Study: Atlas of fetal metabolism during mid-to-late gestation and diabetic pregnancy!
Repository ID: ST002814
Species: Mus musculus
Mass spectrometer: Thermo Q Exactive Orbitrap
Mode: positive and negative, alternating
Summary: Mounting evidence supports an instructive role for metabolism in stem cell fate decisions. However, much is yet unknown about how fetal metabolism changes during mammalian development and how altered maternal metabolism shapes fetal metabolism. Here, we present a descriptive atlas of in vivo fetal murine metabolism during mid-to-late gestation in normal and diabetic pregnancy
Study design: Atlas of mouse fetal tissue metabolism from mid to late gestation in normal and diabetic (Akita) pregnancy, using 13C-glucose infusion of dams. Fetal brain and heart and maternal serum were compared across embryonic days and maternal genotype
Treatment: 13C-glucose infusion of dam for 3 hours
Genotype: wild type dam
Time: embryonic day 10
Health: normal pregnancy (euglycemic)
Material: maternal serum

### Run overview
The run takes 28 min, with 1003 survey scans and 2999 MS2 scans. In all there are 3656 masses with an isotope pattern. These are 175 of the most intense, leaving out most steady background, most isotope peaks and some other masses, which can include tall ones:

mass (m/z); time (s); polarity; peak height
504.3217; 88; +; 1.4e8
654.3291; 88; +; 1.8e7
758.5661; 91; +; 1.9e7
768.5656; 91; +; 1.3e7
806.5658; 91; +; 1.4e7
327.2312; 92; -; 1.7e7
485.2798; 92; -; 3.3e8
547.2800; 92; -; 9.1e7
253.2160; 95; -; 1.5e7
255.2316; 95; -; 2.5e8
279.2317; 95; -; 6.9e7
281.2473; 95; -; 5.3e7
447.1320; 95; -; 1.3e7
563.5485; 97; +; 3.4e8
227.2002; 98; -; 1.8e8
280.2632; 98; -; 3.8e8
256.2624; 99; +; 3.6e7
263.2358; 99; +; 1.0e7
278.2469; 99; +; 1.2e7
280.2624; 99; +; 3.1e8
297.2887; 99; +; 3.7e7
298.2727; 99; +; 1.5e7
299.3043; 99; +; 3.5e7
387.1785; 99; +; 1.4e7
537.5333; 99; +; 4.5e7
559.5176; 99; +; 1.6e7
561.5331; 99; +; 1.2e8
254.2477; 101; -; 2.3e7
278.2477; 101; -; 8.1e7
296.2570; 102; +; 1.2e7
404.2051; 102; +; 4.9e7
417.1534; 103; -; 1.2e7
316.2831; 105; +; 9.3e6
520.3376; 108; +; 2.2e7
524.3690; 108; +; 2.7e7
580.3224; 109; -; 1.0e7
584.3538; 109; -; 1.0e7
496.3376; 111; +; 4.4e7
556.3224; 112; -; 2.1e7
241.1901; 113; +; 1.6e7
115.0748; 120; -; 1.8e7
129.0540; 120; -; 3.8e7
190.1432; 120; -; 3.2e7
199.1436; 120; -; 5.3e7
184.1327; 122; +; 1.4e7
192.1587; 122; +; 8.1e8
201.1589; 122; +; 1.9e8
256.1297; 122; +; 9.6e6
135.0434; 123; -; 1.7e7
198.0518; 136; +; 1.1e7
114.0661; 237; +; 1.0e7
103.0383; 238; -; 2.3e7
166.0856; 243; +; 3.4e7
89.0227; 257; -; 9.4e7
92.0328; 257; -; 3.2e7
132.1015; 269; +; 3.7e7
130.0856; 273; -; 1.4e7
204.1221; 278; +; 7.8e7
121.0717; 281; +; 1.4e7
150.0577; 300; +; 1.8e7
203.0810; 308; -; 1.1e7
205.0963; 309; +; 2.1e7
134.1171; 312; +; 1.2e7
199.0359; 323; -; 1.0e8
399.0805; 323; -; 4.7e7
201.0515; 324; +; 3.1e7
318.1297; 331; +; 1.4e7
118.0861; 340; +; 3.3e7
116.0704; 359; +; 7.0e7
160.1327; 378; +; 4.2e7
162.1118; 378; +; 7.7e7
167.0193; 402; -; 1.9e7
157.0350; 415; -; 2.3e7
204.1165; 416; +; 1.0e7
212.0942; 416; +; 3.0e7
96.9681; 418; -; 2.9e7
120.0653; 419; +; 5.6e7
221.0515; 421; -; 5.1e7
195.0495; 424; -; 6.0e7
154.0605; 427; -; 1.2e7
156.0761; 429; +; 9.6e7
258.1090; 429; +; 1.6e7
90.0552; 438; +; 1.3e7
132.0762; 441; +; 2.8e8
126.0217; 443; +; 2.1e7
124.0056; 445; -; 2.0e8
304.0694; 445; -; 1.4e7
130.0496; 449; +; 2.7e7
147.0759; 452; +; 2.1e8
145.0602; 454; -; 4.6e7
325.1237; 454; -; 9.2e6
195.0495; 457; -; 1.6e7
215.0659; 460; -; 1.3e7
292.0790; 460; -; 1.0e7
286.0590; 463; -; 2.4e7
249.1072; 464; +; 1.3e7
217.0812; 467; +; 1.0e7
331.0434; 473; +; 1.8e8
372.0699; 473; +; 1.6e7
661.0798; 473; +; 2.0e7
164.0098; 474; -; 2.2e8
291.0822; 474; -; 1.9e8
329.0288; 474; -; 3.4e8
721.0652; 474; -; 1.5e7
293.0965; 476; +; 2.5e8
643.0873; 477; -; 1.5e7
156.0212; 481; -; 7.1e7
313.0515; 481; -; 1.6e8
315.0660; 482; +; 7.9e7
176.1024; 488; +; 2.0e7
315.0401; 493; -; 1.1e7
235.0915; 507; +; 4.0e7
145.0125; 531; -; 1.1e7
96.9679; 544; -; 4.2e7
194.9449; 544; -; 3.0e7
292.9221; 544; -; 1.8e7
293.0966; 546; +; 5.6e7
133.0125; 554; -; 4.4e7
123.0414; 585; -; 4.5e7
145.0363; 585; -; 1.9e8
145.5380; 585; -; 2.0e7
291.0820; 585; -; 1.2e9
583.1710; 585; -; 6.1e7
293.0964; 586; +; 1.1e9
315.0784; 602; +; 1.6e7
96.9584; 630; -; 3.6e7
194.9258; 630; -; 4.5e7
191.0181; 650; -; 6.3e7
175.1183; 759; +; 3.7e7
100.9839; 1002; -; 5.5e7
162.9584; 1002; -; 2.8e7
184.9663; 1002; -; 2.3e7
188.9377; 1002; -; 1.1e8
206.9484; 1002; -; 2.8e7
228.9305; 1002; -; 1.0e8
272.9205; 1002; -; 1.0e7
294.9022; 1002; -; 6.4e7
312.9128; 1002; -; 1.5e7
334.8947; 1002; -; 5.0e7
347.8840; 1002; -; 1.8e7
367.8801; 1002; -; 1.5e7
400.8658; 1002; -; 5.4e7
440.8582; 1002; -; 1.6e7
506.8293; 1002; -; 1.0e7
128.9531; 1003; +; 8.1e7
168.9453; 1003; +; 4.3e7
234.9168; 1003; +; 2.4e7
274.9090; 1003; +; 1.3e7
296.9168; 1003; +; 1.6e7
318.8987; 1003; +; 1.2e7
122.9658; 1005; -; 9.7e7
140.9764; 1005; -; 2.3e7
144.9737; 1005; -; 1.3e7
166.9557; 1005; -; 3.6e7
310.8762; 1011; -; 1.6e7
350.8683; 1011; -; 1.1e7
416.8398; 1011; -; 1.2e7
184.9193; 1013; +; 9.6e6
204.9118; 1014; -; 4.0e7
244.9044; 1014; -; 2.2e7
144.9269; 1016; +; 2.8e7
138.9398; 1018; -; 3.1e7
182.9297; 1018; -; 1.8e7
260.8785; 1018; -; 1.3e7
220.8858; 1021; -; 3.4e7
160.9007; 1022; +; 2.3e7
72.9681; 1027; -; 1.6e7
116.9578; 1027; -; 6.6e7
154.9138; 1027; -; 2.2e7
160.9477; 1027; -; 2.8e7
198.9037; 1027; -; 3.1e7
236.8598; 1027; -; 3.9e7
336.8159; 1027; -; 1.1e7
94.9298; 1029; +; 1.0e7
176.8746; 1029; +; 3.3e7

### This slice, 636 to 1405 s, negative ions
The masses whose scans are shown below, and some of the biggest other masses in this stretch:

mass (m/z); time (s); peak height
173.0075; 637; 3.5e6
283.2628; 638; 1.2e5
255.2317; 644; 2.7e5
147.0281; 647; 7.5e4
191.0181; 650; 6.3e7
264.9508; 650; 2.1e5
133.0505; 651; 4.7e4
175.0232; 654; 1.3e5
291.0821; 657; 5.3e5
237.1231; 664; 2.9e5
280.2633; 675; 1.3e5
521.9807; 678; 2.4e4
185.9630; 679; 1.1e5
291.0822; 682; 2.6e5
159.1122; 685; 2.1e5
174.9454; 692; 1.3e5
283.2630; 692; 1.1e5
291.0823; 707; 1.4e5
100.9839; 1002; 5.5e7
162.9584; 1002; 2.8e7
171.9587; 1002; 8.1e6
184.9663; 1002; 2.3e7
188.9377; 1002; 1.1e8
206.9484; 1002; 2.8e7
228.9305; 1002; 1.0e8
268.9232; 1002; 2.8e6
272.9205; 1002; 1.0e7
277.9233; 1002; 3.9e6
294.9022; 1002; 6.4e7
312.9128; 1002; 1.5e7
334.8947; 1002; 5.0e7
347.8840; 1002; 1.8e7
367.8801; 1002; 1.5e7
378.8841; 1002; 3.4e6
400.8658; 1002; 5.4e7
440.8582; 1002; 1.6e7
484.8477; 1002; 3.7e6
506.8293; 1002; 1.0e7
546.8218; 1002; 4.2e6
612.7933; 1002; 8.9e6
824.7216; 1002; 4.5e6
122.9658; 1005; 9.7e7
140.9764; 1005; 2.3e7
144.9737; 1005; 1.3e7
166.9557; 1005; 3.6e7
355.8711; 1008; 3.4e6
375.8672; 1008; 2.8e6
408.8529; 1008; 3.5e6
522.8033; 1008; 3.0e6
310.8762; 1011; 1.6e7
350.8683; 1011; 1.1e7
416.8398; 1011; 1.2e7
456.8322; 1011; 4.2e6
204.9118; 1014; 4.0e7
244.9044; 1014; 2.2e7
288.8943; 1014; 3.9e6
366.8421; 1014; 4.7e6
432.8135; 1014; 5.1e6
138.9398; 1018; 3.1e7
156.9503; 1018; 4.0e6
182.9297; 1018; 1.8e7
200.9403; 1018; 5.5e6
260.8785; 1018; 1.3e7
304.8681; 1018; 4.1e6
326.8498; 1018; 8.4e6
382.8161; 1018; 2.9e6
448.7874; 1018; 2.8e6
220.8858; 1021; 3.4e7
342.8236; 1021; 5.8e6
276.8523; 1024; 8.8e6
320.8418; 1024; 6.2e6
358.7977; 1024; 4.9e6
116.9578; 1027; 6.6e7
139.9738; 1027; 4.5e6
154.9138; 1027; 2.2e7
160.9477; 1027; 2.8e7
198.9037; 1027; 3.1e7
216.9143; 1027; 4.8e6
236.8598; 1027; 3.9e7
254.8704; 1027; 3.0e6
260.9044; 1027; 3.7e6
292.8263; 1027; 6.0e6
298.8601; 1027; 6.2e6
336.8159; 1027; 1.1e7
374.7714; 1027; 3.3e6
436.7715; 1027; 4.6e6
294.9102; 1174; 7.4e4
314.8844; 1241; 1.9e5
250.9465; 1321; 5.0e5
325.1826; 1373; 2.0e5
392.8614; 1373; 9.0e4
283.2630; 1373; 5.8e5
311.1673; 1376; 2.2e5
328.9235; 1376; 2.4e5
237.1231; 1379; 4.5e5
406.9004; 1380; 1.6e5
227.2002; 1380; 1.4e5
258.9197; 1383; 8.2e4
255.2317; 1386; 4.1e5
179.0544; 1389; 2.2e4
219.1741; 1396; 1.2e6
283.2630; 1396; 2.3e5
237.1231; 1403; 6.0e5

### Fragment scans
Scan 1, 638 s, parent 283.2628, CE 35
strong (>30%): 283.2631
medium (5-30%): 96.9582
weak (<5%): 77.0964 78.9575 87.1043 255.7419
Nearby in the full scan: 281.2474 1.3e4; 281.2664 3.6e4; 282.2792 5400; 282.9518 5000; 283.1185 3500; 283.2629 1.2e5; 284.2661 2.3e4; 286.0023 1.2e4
Composition C18H35O2-; not identified further.

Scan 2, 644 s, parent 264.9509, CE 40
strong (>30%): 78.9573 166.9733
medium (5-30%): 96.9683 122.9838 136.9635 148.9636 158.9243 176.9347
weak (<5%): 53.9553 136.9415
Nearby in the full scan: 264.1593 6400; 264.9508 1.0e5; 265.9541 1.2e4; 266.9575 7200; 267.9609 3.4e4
Tentatively 2,3-Bisphosphoglyceric acid, O=C(O)C(COP(=O)(O)O)OP(=O)(O)O (C3H8O10P2, [M-H]-). Much of the strong signal is not assigned to this ion.

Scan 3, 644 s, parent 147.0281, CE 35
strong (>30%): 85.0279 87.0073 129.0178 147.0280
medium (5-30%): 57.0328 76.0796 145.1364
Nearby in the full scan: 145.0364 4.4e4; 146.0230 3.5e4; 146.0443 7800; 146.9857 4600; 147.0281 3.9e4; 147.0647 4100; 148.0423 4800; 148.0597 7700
Mass differences fit H2O to 129.0178, C2H4O2 to 87.0073.

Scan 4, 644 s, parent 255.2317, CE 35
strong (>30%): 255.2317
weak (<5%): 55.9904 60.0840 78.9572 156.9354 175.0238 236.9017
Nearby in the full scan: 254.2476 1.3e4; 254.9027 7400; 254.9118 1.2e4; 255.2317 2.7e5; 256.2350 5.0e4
Composition C16H31O2-; not identified further.

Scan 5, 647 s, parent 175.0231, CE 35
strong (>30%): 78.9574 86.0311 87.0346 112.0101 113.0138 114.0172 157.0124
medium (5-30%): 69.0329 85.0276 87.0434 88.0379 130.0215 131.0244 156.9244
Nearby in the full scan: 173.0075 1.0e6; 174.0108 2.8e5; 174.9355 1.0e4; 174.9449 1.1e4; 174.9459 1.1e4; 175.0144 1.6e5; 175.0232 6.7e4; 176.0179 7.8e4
Tentative composition C6H7O6-. This spectrum alone may not be enough to confirm it. Much of the strong signal is not assigned to this ion. The spectrum may be mixed.

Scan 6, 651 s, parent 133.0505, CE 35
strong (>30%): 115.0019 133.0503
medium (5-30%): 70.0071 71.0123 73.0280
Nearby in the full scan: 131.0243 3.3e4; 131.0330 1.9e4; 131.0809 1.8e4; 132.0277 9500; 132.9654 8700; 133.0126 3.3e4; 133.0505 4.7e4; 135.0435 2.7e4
Tentative composition C5H9O4-.

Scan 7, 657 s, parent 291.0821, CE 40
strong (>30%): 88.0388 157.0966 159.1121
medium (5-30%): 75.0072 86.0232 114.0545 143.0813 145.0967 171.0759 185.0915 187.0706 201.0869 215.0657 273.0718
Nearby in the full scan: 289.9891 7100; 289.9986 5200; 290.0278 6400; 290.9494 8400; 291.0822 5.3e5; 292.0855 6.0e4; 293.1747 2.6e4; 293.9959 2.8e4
[M-H]- of C10H16N2O8: EDTA, O=C(O)CN(CCN(CC(=O)O)CC(=O)O)CC(=O)O.

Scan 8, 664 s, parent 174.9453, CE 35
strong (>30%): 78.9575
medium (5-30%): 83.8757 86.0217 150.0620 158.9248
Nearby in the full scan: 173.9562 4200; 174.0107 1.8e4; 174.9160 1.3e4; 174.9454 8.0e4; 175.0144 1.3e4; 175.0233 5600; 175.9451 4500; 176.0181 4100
Reads as inorganic or metal-containing ion. A better scan would help confirm this.

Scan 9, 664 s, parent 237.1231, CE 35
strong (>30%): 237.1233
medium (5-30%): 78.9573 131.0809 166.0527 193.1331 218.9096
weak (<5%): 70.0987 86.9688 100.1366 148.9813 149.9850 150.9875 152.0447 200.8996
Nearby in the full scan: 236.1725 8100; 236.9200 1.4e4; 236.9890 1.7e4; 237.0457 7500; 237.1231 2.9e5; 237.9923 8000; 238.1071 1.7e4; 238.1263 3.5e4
Tentative composition C12H17N2O3-. A better scan would help confirm this.

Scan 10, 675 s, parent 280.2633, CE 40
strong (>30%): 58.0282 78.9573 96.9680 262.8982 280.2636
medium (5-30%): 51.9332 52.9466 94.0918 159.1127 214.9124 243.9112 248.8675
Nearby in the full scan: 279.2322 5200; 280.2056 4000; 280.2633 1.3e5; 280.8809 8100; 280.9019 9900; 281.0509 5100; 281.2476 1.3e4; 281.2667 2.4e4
Composition C18H34NO-; not identified further. A better scan would help confirm this. Much of the strong signal is not assigned to this ion.

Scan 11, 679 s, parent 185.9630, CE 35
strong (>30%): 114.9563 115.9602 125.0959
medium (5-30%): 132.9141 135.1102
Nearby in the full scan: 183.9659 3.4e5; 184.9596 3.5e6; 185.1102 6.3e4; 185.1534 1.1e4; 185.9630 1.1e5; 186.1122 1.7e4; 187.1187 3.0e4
Reads as inorganic or metal-containing ion. A better scan would help confirm this.

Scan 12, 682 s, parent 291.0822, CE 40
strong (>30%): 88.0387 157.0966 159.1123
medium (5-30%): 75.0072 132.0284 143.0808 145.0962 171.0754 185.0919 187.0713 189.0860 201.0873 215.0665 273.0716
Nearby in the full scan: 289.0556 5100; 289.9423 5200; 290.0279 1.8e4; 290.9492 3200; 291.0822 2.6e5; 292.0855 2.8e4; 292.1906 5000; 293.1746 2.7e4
[M-H]- of C10H16N2O8: EDTA, O=C(O)CN(CCN(CC(=O)O)CC(=O)O)CC(=O)O.

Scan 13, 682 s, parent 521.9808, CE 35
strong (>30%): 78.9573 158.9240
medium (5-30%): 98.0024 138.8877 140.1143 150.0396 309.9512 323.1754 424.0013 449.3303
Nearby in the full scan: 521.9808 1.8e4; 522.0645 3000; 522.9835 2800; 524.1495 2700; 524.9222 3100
Composition C10H15N5O14P3-; not identified further. Much of the strong signal is not assigned to this ion.

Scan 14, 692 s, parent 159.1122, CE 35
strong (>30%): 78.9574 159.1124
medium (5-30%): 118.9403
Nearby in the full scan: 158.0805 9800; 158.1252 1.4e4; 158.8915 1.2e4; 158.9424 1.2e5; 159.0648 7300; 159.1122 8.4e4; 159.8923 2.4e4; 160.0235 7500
Composition C7H15N2O2-; not identified further. May be an in-source fragment. Much of the strong signal is not assigned to this ion. The spectrum may be mixed.

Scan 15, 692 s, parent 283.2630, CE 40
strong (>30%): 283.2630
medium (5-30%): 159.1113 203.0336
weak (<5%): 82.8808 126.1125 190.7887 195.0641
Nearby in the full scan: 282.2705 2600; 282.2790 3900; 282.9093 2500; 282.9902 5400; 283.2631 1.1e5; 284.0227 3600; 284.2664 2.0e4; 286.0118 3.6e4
Tentative composition C18H35O2-.

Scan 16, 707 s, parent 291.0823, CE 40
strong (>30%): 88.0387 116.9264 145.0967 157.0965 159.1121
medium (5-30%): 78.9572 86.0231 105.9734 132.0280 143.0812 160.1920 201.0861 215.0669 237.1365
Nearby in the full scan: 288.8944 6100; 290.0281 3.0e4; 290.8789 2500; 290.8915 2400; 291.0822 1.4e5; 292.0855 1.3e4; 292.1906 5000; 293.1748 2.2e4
Composition C10H15N2O8-; not identified further. Much of the strong signal is not assigned to this ion.

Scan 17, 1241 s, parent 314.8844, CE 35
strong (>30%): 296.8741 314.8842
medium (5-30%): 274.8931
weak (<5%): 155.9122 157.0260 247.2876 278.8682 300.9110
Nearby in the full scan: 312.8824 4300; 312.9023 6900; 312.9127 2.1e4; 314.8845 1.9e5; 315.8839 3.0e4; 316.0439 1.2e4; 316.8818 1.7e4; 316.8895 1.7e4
Reads as inorganic or metal-containing ion. A better scan would help confirm this.

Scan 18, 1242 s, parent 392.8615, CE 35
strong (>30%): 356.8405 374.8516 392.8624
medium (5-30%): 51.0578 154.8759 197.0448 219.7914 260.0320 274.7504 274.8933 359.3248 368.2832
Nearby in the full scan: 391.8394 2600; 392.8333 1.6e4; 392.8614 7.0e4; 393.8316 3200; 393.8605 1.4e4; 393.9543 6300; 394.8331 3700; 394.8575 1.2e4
Mass differences fit H2O to 374.8516, 2 H2O to 356.8405.

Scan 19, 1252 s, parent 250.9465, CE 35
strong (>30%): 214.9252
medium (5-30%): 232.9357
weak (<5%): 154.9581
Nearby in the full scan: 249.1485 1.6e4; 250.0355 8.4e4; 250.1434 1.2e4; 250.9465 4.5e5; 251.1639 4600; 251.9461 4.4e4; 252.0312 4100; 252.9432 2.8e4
Reads as inorganic or metal-containing ion.

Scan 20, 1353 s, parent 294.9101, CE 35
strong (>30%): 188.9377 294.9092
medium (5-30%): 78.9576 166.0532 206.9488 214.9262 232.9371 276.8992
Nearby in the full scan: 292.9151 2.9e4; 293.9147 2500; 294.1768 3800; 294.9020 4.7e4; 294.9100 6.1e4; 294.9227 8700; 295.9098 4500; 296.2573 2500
Reads as inorganic or metal-containing ion.

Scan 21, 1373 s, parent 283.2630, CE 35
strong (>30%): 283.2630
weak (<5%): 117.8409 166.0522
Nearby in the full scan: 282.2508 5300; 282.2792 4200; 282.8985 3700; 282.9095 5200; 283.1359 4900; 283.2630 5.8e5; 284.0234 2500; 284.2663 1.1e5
Composition C18H35O2-; not identified further. A better scan would help confirm this.

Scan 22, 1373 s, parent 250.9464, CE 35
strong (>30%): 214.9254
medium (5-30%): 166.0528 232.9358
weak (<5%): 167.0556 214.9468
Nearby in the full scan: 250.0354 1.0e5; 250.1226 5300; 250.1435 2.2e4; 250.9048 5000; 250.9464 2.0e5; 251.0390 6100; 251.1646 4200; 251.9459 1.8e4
Reads as inorganic or metal-containing ion.

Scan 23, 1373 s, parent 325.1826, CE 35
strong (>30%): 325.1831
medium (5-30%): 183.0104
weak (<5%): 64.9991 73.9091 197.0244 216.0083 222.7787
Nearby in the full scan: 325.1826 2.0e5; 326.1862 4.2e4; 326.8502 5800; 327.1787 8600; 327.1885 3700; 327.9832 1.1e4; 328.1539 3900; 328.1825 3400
Composition C18H29O3S-; not identified further. A better scan would help confirm this.

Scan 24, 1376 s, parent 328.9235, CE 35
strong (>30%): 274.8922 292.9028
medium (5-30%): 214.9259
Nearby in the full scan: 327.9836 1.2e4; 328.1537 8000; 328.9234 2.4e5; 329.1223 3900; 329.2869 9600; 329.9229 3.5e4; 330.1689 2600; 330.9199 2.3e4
Reads as inorganic or metal-containing ion.

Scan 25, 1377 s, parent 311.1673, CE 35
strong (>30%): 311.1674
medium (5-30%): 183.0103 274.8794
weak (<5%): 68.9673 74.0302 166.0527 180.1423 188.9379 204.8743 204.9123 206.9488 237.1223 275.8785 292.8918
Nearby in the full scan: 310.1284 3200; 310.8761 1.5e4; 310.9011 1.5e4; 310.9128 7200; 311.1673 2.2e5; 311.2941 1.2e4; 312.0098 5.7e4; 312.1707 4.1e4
Likely formula C17H28O3S ([M-H]-, ion C17H27O3S-).

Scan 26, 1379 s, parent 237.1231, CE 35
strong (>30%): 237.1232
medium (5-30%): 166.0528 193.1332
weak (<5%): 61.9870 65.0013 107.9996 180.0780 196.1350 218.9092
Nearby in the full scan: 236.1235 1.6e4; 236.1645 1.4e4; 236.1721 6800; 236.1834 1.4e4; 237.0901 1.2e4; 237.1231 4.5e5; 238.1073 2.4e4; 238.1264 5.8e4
Tentative composition C12H17N2O3-. A better scan would help confirm this.

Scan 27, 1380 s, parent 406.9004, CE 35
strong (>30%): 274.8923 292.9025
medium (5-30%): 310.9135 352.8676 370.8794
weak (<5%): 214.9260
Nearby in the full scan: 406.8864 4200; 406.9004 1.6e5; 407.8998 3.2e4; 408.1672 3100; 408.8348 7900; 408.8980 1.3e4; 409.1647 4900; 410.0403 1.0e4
Reads as inorganic or metal-containing ion.

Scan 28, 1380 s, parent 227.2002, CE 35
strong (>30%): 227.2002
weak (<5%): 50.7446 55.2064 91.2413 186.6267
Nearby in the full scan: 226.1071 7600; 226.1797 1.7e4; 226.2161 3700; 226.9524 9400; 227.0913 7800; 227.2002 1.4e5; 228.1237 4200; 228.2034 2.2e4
Tentative composition C14H27O2-. A better scan would help confirm this.

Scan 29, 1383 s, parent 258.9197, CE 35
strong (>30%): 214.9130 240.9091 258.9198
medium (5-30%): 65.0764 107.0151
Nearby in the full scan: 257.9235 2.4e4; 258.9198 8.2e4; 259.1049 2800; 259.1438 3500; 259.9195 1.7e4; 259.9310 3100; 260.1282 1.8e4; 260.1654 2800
Reads as inorganic or metal-containing ion.

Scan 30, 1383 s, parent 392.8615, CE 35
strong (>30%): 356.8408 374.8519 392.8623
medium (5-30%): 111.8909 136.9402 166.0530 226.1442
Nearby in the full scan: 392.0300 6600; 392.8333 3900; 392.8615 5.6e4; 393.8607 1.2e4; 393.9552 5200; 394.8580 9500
Mass differences fit H2O to 374.8519, 2 H2O to 356.8408.

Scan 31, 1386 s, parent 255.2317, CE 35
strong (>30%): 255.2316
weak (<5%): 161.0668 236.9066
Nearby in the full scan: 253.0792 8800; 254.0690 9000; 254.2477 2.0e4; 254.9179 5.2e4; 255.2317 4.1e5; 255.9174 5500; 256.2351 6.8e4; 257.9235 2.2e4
Tentative composition C16H31O2-. A better scan would help confirm this.

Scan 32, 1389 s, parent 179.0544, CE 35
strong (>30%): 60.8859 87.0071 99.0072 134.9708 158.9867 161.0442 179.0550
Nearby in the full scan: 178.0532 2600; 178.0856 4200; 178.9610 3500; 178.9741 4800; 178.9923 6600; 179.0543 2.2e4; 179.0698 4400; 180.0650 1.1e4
Composition C6H11O6-; not identified further. Much of the strong signal is not assigned to this ion.

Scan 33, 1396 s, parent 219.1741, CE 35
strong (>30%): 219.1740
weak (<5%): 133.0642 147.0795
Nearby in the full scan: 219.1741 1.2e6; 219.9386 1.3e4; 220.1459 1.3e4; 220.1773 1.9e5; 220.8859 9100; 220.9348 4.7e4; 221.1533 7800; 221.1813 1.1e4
Tentative composition C15H23O-.

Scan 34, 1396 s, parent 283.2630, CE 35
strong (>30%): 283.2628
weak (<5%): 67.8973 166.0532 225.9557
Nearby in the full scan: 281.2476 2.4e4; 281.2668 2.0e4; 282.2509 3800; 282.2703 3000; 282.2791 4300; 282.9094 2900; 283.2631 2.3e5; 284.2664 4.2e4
Composition C18H35O2-; not identified further.

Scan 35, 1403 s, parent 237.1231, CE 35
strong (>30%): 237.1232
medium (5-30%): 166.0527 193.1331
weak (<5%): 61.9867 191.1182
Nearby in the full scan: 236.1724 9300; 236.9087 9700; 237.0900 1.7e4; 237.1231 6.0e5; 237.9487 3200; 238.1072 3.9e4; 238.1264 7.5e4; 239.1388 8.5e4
Tentative composition C12H17N2O3-. A better scan would help confirm this.

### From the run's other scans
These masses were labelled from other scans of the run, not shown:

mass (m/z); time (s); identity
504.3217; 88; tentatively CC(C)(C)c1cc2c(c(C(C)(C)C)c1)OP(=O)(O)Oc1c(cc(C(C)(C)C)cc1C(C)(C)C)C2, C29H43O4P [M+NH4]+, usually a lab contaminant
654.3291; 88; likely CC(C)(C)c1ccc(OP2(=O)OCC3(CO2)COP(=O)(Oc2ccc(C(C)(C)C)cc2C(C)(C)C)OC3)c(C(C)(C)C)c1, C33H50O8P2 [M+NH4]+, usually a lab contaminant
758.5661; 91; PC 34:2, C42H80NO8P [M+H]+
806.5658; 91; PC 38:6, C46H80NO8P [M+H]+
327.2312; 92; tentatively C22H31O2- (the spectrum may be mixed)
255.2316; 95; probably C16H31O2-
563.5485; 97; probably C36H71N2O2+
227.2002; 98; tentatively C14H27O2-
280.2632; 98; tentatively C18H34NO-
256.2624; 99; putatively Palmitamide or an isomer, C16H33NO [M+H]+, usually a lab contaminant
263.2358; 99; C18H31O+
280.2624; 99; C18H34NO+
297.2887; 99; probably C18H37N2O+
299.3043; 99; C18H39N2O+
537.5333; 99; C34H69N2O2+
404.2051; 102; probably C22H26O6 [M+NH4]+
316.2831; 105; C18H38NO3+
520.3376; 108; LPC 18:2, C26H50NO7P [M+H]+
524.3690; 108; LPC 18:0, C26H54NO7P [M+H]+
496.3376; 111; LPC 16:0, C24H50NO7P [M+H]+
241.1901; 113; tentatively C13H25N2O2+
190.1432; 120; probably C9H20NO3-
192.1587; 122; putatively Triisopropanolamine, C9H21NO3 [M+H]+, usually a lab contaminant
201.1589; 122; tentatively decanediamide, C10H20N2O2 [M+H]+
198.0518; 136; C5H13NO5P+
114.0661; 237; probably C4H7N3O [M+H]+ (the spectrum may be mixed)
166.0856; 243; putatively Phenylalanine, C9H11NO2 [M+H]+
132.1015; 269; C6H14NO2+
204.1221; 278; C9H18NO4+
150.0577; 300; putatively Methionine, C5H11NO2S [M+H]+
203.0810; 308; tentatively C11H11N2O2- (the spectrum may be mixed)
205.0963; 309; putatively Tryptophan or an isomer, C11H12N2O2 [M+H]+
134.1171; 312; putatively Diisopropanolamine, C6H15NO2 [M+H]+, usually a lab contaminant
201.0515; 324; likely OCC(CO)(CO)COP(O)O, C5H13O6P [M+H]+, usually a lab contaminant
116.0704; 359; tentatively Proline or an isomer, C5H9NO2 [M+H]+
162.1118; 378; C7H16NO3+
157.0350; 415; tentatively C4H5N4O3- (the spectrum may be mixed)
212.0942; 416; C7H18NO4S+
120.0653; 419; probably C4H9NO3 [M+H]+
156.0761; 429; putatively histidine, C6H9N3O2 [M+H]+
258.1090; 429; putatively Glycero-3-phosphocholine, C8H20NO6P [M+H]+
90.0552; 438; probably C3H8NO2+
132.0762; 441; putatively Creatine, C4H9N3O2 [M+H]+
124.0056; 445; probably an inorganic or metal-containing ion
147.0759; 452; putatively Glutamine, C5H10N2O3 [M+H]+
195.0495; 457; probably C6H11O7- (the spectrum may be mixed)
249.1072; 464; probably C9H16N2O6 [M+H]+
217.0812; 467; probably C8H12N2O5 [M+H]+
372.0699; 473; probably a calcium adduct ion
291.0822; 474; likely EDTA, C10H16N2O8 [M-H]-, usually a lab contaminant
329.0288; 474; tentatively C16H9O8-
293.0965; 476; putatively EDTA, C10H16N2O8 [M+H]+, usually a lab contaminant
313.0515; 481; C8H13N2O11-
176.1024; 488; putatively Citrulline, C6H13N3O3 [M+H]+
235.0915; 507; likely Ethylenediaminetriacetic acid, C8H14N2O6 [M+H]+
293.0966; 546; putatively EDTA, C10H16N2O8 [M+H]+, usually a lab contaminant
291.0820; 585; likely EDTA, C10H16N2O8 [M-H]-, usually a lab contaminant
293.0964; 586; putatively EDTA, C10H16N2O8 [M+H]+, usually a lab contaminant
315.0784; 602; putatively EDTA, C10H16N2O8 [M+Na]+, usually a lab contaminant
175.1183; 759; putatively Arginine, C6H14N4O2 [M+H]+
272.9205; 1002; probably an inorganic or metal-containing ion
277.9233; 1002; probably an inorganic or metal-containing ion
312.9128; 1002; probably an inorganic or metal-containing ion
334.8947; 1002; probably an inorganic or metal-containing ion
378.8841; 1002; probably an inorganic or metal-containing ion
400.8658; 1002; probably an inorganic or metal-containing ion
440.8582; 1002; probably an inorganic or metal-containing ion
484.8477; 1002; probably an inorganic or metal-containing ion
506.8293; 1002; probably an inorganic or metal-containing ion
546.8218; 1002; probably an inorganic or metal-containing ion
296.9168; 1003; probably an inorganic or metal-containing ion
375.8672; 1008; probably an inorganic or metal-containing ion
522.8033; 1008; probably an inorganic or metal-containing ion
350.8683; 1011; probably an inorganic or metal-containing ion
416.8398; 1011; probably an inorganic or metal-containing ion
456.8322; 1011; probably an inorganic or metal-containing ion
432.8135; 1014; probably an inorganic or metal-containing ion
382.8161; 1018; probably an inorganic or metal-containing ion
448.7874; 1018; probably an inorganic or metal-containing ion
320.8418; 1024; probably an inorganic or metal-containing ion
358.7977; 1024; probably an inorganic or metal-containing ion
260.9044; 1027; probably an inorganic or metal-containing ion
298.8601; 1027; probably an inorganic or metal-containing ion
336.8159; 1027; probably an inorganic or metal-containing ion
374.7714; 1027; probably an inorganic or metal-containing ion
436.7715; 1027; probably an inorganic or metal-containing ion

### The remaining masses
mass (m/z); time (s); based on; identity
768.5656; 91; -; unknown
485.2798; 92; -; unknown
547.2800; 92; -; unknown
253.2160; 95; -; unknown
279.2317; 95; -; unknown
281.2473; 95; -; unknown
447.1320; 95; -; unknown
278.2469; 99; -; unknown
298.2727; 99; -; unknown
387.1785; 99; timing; probably [M+H]+ of the molecule that gives 404.2051 (C22H26O6)
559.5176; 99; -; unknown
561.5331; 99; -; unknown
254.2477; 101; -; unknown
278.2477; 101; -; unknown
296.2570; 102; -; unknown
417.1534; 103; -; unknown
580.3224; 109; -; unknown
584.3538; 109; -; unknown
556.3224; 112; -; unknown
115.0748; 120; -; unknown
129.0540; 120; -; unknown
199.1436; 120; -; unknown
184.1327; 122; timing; probably [M+H-NH3]+ of the molecule that gives 201.1589 (tentatively decanediamide)
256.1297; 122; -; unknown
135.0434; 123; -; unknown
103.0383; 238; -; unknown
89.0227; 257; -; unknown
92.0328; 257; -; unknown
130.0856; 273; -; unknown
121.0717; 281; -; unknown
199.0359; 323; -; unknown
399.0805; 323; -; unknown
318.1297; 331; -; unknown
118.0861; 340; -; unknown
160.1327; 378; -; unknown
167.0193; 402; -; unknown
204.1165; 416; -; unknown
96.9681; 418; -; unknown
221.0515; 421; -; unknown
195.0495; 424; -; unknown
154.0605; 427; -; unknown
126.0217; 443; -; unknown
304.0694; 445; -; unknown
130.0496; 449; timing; probably [M+H-NH3]+ of the molecule that gives 147.0759 (putatively Glutamine)
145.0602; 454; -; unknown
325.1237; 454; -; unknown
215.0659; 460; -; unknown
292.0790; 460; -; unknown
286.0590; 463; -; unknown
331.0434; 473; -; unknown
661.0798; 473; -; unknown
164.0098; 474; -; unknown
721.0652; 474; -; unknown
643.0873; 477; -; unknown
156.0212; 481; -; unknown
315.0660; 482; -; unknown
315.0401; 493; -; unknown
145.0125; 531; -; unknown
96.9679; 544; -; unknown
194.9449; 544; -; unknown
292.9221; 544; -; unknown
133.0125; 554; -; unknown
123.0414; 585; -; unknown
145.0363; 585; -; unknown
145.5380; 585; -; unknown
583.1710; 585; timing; probably [2M-H]- of the molecule that gives 291.0820 (likely EDTA), usually a lab contaminant
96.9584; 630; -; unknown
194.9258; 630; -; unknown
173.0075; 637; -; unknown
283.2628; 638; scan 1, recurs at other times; probably C18H35O2- (perhaps background, or a peak's tail)
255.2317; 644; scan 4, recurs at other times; probably C16H31O2- (perhaps background, or a peak's tail)
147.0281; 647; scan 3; unknown
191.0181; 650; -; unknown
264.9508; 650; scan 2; tentatively 2,3-Bisphosphoglyceric acid, C3H8O10P2 [M-H]- (the spectrum may be mixed)
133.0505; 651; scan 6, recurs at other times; tentatively C5H9O4- (perhaps background, or a peak's tail)
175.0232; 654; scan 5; tentatively C6H7O6- (the spectrum may be mixed)
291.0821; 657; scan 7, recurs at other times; likely EDTA, C10H16N2O8 [M-H]-, usually a lab contaminant (perhaps background, or a peak's tail)
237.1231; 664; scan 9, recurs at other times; tentatively C12H17N2O3- (perhaps background, or a peak's tail)
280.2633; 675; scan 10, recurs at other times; probably C18H34NO- (the spectrum may be mixed) (perhaps background, or a peak's tail)
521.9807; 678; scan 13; probably C10H15N5O14P3- (the spectrum may be mixed)
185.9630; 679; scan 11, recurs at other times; probably an inorganic or metal-containing ion (perhaps background, or a peak's tail)
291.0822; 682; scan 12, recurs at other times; likely EDTA, C10H16N2O8 [M-H]-, usually a lab contaminant (perhaps background, or a peak's tail)
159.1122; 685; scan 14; probably C7H15N2O2- (the spectrum may be mixed)
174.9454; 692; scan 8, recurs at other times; probably an inorganic or metal-containing ion (perhaps background, or a peak's tail)
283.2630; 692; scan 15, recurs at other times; tentatively C18H35O2- (perhaps background, or a peak's tail)
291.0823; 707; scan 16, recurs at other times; probably C10H15N2O8- (the spectrum may be mixed) (perhaps background, or a peak's tail)
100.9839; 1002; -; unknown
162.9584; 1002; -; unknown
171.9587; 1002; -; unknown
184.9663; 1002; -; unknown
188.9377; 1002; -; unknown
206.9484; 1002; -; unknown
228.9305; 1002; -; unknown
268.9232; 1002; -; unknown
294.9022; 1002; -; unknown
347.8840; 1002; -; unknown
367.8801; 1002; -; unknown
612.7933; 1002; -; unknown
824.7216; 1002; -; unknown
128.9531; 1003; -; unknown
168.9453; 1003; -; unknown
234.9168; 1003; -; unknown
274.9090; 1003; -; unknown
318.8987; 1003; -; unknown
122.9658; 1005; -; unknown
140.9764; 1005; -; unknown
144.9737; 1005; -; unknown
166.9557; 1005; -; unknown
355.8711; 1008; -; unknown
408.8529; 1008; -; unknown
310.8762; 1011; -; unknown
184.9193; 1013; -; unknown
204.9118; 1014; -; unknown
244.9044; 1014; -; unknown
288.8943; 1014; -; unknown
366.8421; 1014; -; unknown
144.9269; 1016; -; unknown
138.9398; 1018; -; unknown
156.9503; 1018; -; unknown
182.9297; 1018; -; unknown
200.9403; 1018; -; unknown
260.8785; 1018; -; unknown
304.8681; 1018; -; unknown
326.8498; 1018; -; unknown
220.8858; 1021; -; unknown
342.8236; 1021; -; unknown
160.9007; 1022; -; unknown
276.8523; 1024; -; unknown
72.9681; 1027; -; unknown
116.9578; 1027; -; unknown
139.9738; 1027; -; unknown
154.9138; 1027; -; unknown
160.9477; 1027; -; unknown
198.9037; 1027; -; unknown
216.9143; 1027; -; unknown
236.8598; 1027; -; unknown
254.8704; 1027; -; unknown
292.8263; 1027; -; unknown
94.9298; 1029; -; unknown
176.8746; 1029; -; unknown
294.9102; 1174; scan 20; probably an inorganic or metal-containing ion
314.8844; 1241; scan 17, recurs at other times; probably an inorganic or metal-containing ion (perhaps background, or a peak's tail)
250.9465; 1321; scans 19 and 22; probably an inorganic or metal-containing ion
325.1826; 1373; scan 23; probably C18H29O3S-
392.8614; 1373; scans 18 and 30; unknown
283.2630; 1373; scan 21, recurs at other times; probably C18H35O2- (perhaps background, or a peak's tail)
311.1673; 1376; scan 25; probably C17H28O3S [M-H]-
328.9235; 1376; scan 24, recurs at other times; probably an inorganic or metal-containing ion (perhaps background, or a peak's tail)
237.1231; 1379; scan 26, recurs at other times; tentatively C12H17N2O3- (perhaps background, or a peak's tail)
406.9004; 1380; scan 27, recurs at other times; probably an inorganic or metal-containing ion (perhaps background, or a peak's tail)
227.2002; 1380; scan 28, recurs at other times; tentatively C14H27O2- (perhaps background, or a peak's tail)
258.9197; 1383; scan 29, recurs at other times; probably an inorganic or metal-containing ion (perhaps background, or a peak's tail)
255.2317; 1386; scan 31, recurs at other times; tentatively C16H31O2- (perhaps background, or a peak's tail)
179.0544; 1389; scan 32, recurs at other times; probably C6H11O6- (the spectrum may be mixed) (perhaps background, or a peak's tail)
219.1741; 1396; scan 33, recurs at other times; tentatively C15H23O- (perhaps background, or a peak's tail)
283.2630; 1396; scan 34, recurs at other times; probably C18H35O2- (perhaps background, or a peak's tail)
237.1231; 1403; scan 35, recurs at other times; tentatively C12H17N2O3- (perhaps background, or a peak's tail)

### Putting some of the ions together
- At 102 s, 2 masses probably come from one molecule, C22H26O6: 404.2051 [M+NH4]+ and 387.1785 [M+H]+.
- At 122 s, 2 masses probably come from one molecule, tentatively decanediamide (C10H20N2O2): 201.1589 [M+H]+ and 184.1327 [M+H-NH3]+.
- At 452 s, 2 masses probably come from one molecule, putatively Glutamine (C5H10N2O3): 147.0759 [M+H]+ and 130.0496 [M+H-NH3]+.
- At 585 s, 2 masses probably come from one molecule, likely EDTA (C10H16N2O8), usually a lab contaminant: 291.0820 [M-H]- and 583.1710 [2M-H]-.